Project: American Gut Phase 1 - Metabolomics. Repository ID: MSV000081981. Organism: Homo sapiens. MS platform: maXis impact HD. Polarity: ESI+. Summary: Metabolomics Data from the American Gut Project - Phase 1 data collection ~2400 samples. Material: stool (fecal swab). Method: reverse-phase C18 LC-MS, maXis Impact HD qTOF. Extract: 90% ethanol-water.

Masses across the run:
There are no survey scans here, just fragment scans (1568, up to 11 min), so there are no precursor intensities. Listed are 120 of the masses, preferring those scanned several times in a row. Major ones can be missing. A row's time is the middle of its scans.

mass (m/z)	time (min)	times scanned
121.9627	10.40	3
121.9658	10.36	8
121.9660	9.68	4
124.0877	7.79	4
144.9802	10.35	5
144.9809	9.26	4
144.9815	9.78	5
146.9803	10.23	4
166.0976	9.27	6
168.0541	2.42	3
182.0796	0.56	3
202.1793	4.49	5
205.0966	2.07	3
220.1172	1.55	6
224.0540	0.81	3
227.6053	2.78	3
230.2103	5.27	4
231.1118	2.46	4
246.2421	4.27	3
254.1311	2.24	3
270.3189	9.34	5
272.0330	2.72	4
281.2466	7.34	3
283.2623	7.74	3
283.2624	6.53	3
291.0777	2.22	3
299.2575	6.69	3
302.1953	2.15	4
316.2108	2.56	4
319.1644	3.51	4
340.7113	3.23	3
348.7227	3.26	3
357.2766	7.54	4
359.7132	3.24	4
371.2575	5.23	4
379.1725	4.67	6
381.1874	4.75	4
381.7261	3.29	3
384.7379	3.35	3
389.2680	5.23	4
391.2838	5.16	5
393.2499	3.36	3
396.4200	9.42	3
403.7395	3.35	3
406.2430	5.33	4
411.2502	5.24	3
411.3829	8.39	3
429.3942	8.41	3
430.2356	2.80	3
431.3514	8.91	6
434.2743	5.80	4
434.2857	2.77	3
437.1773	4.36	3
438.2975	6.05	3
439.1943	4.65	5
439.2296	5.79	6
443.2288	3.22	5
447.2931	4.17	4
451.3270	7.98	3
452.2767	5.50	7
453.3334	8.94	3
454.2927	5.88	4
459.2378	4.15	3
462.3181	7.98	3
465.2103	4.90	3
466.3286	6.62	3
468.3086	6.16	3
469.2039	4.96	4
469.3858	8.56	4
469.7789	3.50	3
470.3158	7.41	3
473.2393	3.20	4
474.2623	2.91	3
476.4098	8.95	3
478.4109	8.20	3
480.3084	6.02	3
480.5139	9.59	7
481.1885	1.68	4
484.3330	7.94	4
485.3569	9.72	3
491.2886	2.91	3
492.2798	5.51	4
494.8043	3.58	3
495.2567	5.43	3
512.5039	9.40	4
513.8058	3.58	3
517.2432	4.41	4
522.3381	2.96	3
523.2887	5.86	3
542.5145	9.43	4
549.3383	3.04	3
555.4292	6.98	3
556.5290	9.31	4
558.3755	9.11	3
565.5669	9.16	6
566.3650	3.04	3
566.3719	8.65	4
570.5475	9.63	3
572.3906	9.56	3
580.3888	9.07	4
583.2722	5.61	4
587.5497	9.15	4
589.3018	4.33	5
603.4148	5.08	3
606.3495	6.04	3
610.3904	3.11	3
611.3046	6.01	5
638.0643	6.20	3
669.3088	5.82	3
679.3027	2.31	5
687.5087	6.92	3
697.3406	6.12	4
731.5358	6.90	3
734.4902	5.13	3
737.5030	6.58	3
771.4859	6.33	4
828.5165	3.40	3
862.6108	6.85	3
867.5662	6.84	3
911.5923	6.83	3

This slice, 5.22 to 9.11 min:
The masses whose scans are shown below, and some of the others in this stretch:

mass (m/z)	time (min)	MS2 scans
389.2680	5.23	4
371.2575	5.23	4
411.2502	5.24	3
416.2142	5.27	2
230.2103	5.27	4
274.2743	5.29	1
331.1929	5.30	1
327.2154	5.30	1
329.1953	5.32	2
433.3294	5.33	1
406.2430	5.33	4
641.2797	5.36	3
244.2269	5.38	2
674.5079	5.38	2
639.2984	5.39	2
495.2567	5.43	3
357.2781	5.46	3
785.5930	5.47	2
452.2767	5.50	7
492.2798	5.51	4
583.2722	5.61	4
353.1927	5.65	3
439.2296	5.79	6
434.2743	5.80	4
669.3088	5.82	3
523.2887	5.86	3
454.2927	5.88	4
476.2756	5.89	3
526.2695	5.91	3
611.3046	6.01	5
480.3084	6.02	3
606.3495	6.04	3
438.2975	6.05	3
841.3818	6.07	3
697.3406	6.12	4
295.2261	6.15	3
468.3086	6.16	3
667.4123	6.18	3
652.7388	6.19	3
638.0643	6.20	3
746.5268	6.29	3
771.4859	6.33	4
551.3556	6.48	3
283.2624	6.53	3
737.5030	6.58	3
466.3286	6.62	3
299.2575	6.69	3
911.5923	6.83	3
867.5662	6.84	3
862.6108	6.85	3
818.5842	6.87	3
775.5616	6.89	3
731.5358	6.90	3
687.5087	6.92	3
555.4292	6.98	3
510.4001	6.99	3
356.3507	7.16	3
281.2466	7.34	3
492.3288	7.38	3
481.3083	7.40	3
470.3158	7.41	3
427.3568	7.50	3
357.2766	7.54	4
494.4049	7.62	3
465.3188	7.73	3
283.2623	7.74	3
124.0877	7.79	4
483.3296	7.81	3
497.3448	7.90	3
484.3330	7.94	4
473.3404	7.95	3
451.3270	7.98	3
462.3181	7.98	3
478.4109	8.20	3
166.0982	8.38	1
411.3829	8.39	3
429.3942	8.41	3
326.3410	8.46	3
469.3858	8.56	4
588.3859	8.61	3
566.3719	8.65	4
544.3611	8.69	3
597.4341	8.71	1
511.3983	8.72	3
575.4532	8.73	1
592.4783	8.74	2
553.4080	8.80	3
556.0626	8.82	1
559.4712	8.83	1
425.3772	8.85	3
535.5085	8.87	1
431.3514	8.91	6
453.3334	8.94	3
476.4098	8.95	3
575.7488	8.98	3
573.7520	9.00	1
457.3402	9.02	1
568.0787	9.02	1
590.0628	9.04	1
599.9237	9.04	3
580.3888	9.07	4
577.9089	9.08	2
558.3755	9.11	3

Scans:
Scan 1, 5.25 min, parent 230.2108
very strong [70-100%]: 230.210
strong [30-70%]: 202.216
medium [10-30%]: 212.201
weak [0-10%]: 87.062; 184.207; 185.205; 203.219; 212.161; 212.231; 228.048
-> C13H28NO2+; most likely C13H27NO2 as [M+H]+. No structure assigned. A better scan would help confirm this.
Peak assignments: m/z 202.216 C12H28NO+ (CO lost) | m/z 212.201 C13H26NO+ (H2O lost) | m/z 230.210 C13H28NO2+ precursor

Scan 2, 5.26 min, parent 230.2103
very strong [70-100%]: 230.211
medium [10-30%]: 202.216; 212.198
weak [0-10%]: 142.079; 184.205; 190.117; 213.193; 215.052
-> C13H28NO2+; most likely C13H27NO2 as [M+H]+. No structure assigned. A better scan would help confirm this.
Peak assignments: m/z 184.205 C12H26N+ (CH2O2 lost) | m/z 202.216 C12H28NO+ (CO lost) | m/z 230.211 C13H28NO2+ precursor

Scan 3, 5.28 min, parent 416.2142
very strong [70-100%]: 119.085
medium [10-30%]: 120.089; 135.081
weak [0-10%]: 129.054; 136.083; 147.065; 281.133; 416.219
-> Tentative composition C17H30N5O7+. The call may need more than this one scan.
Peak assignments: m/z 119.085 C9H11+ | m/z 281.133 C10H21N2O7+

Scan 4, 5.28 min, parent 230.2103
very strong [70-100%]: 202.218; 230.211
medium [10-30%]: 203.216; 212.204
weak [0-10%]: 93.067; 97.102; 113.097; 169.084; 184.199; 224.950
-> The ion is C13H28NO2+. A better scan would help confirm this.

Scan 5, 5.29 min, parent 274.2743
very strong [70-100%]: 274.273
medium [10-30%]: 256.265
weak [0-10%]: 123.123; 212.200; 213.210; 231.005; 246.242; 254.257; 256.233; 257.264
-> Tentative composition C16H36NO2+.

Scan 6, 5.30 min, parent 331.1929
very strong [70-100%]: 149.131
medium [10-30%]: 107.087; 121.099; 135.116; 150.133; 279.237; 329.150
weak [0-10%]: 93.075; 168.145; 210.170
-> Tentative composition C17H29O6+. What was isolated is the M+2 isotope of that ion.

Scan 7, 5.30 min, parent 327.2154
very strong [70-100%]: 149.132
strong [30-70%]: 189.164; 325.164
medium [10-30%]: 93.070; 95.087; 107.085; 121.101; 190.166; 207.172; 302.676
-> Tentative composition C18H31O5+. A better scan would help confirm this.
Peak assignments: m/z 93.070 C7H9+ | m/z 107.085 C8H11+ | m/z 121.101 C9H13+ | m/z 149.132 C11H17+ | m/z 189.164 C14H21+

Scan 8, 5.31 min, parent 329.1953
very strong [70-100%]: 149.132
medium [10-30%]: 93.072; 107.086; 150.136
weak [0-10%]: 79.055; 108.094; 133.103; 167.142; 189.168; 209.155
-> C17H29O6+; most likely C17H28O6 as [M+H]+. No structure assigned. A better scan would help confirm this.
Peak assignments: m/z 79.055 C6H7+ | m/z 149.132 C11H17+ | m/z 167.142 C11H19O+

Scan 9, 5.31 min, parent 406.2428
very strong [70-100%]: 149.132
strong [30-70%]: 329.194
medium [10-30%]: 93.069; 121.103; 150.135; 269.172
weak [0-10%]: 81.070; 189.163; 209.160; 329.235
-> Tentative composition C19H36NO8+. A better scan would help confirm this.
Peak assignments: m/z 81.070 C6H9+ | m/z 93.069 C7H9+ | m/z 149.132 C11H17+ | m/z 189.163 C14H21+ | m/z 329.194 C17H29O6+ (C2H7NO2 lost)

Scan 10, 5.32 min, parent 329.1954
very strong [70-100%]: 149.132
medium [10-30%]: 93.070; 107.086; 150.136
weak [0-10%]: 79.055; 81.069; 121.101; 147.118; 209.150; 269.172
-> C17H29O6+; most likely C17H28O6 as [M+H]+. No structure assigned. Class: Carboxylic acids and derivatives.
Peak assignments: m/z 79.055 C6H7+ | m/z 81.069 C6H9+ | m/z 93.070 C7H9+ | m/z 107.086 C8H11+ | m/z 121.101 C9H13+ | m/z 149.132 C11H17+

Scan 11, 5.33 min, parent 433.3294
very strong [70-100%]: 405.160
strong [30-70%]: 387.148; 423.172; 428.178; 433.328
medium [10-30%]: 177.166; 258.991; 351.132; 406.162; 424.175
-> The ion is C27H45O4+. A better scan would help confirm this. Much of the strong signal is not assigned to this ion.

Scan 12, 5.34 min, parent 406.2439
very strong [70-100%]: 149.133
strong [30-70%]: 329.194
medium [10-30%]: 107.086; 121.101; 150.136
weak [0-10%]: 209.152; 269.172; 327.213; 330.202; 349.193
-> Tentative composition C19H36NO8+. A better scan would help confirm this.
Peak assignments: m/z 121.101 C9H13+ | m/z 149.133 C11H17+ | m/z 209.152 C13H21O2+ | m/z 329.194 C17H29O6+ (C2H7NO2 lost)

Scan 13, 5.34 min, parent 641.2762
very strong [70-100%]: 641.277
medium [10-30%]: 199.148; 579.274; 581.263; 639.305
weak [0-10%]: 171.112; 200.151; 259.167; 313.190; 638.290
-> Tentative composition C29H46NaO14+. A better scan would help confirm this.

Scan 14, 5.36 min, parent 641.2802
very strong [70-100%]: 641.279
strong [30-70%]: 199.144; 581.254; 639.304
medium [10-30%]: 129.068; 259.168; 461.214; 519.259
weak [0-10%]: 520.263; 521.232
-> Tentative composition C29H46NaO14+. A better scan would help confirm this.

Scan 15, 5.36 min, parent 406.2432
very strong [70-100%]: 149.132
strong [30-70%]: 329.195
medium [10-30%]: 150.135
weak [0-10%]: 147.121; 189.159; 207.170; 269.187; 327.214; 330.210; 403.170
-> Tentative composition C19H36NO8+.
Peak assignments: m/z 149.132 C11H17+ | m/z 329.195 C17H29O6+ (C2H7NO2 lost)

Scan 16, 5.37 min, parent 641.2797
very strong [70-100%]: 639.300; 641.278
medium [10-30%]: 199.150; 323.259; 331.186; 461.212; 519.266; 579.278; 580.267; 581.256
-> Tentative composition C29H46NaO14+. A better scan would help confirm this.

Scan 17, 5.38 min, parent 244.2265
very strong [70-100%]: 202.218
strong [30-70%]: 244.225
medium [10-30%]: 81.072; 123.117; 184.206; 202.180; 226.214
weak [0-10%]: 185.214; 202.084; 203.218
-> The ion is C14H30NO2+. A better scan would help confirm this.

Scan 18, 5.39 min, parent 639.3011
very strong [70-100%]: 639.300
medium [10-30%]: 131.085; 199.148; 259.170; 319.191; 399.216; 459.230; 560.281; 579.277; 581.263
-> Tentative composition C30H48NaO13+. A better scan would help confirm this.

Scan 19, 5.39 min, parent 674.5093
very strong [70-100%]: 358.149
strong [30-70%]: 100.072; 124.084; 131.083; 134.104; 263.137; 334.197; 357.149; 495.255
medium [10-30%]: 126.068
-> Tentative composition C33H72NO12+. A better scan would help confirm this.

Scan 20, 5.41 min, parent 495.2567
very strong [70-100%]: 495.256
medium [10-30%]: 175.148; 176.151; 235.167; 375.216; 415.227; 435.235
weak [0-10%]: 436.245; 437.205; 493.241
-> Tentative composition C24H40NaO9+. A better scan would help confirm this.
Peak assignments: m/z 175.148 C13H19+ | m/z 235.167 C13H24NaO2+ | m/z 375.216 C22H31O5+ | m/z 415.227 C19H36NaO8+ (C5H4O lost) | m/z 435.235 C22H36NaO7+ (C2H4O2 lost) | m/z 436.245 C24H36O7+• | m/z 495.256 C24H40NaO9+ precursor

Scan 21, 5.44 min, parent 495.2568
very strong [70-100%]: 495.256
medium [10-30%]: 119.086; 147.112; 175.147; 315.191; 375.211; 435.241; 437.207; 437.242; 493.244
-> Tentative composition C24H40NaO9+. A better scan would help confirm this.

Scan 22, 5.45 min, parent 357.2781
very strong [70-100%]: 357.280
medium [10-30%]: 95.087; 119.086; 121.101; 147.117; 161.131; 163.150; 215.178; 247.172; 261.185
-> The ion is C24H37O2+.

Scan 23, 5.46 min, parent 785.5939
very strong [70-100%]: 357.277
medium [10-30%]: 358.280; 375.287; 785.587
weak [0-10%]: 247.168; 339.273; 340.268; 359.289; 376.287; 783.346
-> The ion is C48H81O8+. A better scan would help confirm this.
Peak assignments: m/z 247.168 C16H23O2+ | m/z 357.277 C24H37O2+ | m/z 375.287 C24H39O3+ | m/z 785.587 C48H81O8+ precursor

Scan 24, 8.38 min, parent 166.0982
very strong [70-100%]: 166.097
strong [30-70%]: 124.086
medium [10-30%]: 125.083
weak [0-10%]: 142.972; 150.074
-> C8H12N3O+; most likely C8H11N3O as [M+H]+. No structure assigned.
Peak assignments: m/z 124.086 C6H10N3+ (C2H2O lost) | m/z 166.097 C8H12N3O+ precursor
Chance of each structure for C8H11N3O [M+H]+: 11% N-(4,6-dimethylpyrimidin-2-yl)acetamide, CC(=O)Nc1nc(C)cc(C)n1 | 89% not listed

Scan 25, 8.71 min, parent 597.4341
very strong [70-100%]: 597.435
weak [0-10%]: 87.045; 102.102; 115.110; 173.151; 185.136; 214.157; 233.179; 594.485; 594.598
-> Tentative composition C32H62NaO8+. This ion alone may not settle the call.

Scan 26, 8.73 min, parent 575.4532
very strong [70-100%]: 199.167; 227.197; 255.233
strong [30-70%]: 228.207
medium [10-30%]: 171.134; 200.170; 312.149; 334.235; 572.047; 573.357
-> Tentative composition C32H63O8+. A better scan would help confirm this. Much of the strong signal is not assigned to this ion.

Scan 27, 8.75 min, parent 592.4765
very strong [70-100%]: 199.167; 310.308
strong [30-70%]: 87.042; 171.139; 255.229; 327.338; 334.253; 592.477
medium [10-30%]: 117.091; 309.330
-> Tentative composition C32H66NO8+. A better scan would help confirm this. Much of the strong signal is not assigned to this ion.

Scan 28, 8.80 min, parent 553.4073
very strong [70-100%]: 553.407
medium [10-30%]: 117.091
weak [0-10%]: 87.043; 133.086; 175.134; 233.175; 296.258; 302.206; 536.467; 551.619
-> Tentative composition C30H58NaO7+. A better scan would help confirm this.

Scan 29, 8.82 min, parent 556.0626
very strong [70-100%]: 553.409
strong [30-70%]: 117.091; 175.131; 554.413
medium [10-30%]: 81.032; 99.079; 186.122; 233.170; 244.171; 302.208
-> Unknown.

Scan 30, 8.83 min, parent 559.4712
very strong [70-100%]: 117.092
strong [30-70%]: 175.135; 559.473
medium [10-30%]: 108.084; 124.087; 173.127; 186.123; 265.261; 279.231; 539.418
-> Tentative composition C36H63O4+. A better scan would help confirm this.

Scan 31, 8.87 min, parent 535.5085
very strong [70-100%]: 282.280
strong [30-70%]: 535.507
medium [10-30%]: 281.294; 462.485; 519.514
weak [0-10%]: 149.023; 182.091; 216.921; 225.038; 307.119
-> Unknown.

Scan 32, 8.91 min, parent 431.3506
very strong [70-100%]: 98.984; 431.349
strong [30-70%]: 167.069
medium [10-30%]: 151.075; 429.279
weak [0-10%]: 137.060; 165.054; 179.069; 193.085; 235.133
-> Tentative composition C28H47O3+. A better scan would help confirm this.

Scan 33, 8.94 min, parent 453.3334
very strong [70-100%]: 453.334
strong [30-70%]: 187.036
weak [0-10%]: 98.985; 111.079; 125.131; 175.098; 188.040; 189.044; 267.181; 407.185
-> Tentative composition C28H46NaO3+. This ion alone may not settle the call.
Peak assignments: m/z 187.036 C9H8NaO3+ | m/z 453.334 C28H46NaO3+ precursor

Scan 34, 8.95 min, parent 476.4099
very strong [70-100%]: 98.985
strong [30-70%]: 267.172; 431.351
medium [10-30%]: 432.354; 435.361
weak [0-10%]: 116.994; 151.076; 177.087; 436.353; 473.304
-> Tentative composition C30H54NO3+. A better scan would help confirm this. Much of the strong signal is not assigned to this ion.

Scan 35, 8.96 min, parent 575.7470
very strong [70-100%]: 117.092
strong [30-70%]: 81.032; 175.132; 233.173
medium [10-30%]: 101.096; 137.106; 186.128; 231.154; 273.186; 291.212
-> By mass alone: 117.092 C6H13O2+, 101.096 C6H13O+.

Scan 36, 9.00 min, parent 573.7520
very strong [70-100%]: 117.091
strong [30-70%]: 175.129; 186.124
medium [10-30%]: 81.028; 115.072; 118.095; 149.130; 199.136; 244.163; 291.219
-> By mass alone: 117.091 C6H13O2+.

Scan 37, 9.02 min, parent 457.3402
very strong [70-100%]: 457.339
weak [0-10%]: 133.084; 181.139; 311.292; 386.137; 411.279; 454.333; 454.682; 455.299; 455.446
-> Tentative composition C28H45N2O3+. A better scan would help confirm this.

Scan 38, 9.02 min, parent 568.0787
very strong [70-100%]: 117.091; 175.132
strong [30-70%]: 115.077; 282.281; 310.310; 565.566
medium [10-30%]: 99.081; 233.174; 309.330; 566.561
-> By mass alone: 99.081 C6H11O+.

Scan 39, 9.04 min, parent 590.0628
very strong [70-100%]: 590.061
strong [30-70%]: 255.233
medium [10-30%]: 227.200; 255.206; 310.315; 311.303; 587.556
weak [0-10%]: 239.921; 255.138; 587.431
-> Reads as inorganic or metal-containing ion. A better scan would help confirm this.

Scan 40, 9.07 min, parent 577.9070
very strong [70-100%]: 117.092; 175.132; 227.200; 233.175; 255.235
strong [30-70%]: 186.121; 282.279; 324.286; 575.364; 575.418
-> Unassigned.

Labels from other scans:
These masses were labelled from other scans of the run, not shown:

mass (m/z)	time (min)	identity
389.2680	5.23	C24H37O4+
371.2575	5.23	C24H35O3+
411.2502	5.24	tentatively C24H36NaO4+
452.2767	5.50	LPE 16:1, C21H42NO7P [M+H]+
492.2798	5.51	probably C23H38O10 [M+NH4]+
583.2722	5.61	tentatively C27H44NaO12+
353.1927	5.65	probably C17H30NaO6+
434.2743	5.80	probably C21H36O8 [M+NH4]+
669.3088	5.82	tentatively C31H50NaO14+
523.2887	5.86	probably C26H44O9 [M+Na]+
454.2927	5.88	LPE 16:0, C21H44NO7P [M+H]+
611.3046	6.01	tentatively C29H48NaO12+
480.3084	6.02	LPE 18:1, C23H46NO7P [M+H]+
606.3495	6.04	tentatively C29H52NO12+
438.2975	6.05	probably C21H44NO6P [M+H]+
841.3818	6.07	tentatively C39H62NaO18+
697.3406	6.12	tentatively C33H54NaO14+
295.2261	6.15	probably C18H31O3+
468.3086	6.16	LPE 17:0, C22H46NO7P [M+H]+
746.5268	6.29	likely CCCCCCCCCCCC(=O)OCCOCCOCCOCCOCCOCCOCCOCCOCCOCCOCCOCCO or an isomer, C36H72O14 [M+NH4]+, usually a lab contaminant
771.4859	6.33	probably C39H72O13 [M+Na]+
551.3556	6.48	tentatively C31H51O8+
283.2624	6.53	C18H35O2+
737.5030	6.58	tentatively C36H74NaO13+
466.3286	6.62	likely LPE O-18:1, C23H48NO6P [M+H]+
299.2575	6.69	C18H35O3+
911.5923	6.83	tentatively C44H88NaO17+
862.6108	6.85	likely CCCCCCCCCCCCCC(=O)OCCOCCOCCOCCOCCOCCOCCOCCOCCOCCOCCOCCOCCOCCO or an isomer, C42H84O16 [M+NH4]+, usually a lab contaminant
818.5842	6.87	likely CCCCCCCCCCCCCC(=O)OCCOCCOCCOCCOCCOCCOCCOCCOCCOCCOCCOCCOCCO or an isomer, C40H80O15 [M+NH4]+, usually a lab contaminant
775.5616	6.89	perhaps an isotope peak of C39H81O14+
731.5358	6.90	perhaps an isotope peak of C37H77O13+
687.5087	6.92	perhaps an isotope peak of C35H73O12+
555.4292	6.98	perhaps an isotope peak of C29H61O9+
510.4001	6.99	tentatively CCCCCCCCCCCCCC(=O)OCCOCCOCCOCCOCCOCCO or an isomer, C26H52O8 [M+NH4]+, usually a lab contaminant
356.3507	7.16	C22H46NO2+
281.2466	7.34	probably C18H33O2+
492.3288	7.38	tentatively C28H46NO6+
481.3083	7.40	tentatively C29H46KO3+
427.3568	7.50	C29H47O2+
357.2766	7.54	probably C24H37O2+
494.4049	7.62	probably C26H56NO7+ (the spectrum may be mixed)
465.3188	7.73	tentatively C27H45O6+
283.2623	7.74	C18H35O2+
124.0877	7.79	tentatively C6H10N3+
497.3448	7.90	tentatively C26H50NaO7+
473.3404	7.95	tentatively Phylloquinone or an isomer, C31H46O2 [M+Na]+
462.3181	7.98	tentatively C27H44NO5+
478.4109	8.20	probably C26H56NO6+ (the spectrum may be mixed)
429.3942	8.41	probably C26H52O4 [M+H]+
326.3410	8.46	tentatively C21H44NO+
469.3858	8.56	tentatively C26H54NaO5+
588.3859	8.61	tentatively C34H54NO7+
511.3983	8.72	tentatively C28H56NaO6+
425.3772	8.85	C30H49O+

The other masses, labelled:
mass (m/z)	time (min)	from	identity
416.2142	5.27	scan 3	tentatively C17H30N5O7+
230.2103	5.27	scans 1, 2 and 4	probably C13H27NO2 [M+H]+
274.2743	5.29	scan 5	tentatively C16H36NO2+
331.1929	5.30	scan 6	perhaps an isotope peak of C17H29O6+
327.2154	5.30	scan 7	tentatively C18H31O5+
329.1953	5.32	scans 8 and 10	probably C17H28O6 [M+H]+
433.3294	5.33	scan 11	probably C27H45O4+ (the spectrum may be mixed)
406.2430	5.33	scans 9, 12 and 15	tentatively C19H36NO8+
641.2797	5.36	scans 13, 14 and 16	tentatively C29H46NaO14+
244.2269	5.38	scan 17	probably C14H30NO2+
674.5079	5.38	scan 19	tentatively C33H72NO12+
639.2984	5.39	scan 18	tentatively C30H48NaO13+
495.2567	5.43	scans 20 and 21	tentatively C24H40NaO9+
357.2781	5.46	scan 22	probably C24H37O2+
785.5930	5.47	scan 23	probably C48H81O8+
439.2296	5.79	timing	probably [M+Na]+ of the molecule that gives 434.2743 (C21H36O8)
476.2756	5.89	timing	probably [M+Na]+ of the molecule that gives 454.2927 (LPE 16:0)
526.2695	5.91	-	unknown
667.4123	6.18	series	likely a PEG-type polymer or detergent, one of a series with steps of C2H4O
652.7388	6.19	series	likely a PEG-type polymer or detergent, one of a series with steps of C2H4O
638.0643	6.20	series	likely a PEG-type polymer or detergent, one of a series with steps of C2H4O
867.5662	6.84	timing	probably [M+Na]+ of the molecule that gives 862.6108 (C42H84O16), usually a lab contaminant
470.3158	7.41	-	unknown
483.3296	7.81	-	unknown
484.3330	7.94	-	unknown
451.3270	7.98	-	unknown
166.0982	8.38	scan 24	probably C8H11N3O [M+H]+
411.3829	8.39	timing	probably [M+H-H2O]+ of the molecule that gives 429.3942 (C26H52O4)
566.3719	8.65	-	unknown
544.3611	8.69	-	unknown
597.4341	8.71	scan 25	tentatively C32H62NaO8+
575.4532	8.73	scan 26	tentatively C32H63O8+ (the spectrum may be mixed)
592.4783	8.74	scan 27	tentatively C32H66NO8+ (the spectrum may be mixed)
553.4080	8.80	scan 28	tentatively C30H58NaO7+
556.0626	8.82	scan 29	unknown
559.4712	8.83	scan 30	tentatively C36H63O4+
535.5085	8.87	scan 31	unknown
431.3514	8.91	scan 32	tentatively C28H47O3+
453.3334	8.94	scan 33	tentatively C28H46NaO3+
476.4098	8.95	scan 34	tentatively C30H54NO3+ (the spectrum may be mixed)
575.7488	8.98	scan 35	unknown
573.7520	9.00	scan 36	unknown
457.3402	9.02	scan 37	tentatively C28H45N2O3+
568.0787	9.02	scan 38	unknown
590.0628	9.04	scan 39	probably an inorganic or metal-containing ion
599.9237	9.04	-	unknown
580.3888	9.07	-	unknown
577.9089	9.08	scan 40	unknown
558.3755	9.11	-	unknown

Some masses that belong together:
- At 5.80 min, 2 masses probably come from one molecule, C21H36O8: 434.2743 [M+NH4]+ and 439.2296 [M+Na]+.
- At 5.88 min, 2 masses probably come from one molecule, LPE 16:0 (C21H44NO7P): 454.2927 [M+H]+ and 476.2756 [M+Na]+.
- At 6.85 min, 2 masses probably come from one molecule, likely CCCCCCCCCCCCCC(=O)OCCOCCOCCOCCOCCOCCOCCOCCOCCOCCOCCOCCOCCOCCO or an isomer (C42H84O16), usually a lab contaminant: 862.6108 [M+NH4]+ and 867.5662 [M+Na]+.
- At 8.41 min, 2 masses probably come from one molecule, C26H52O4: 429.3942 [M+H]+ and 411.3829 [M+H-H2O]+.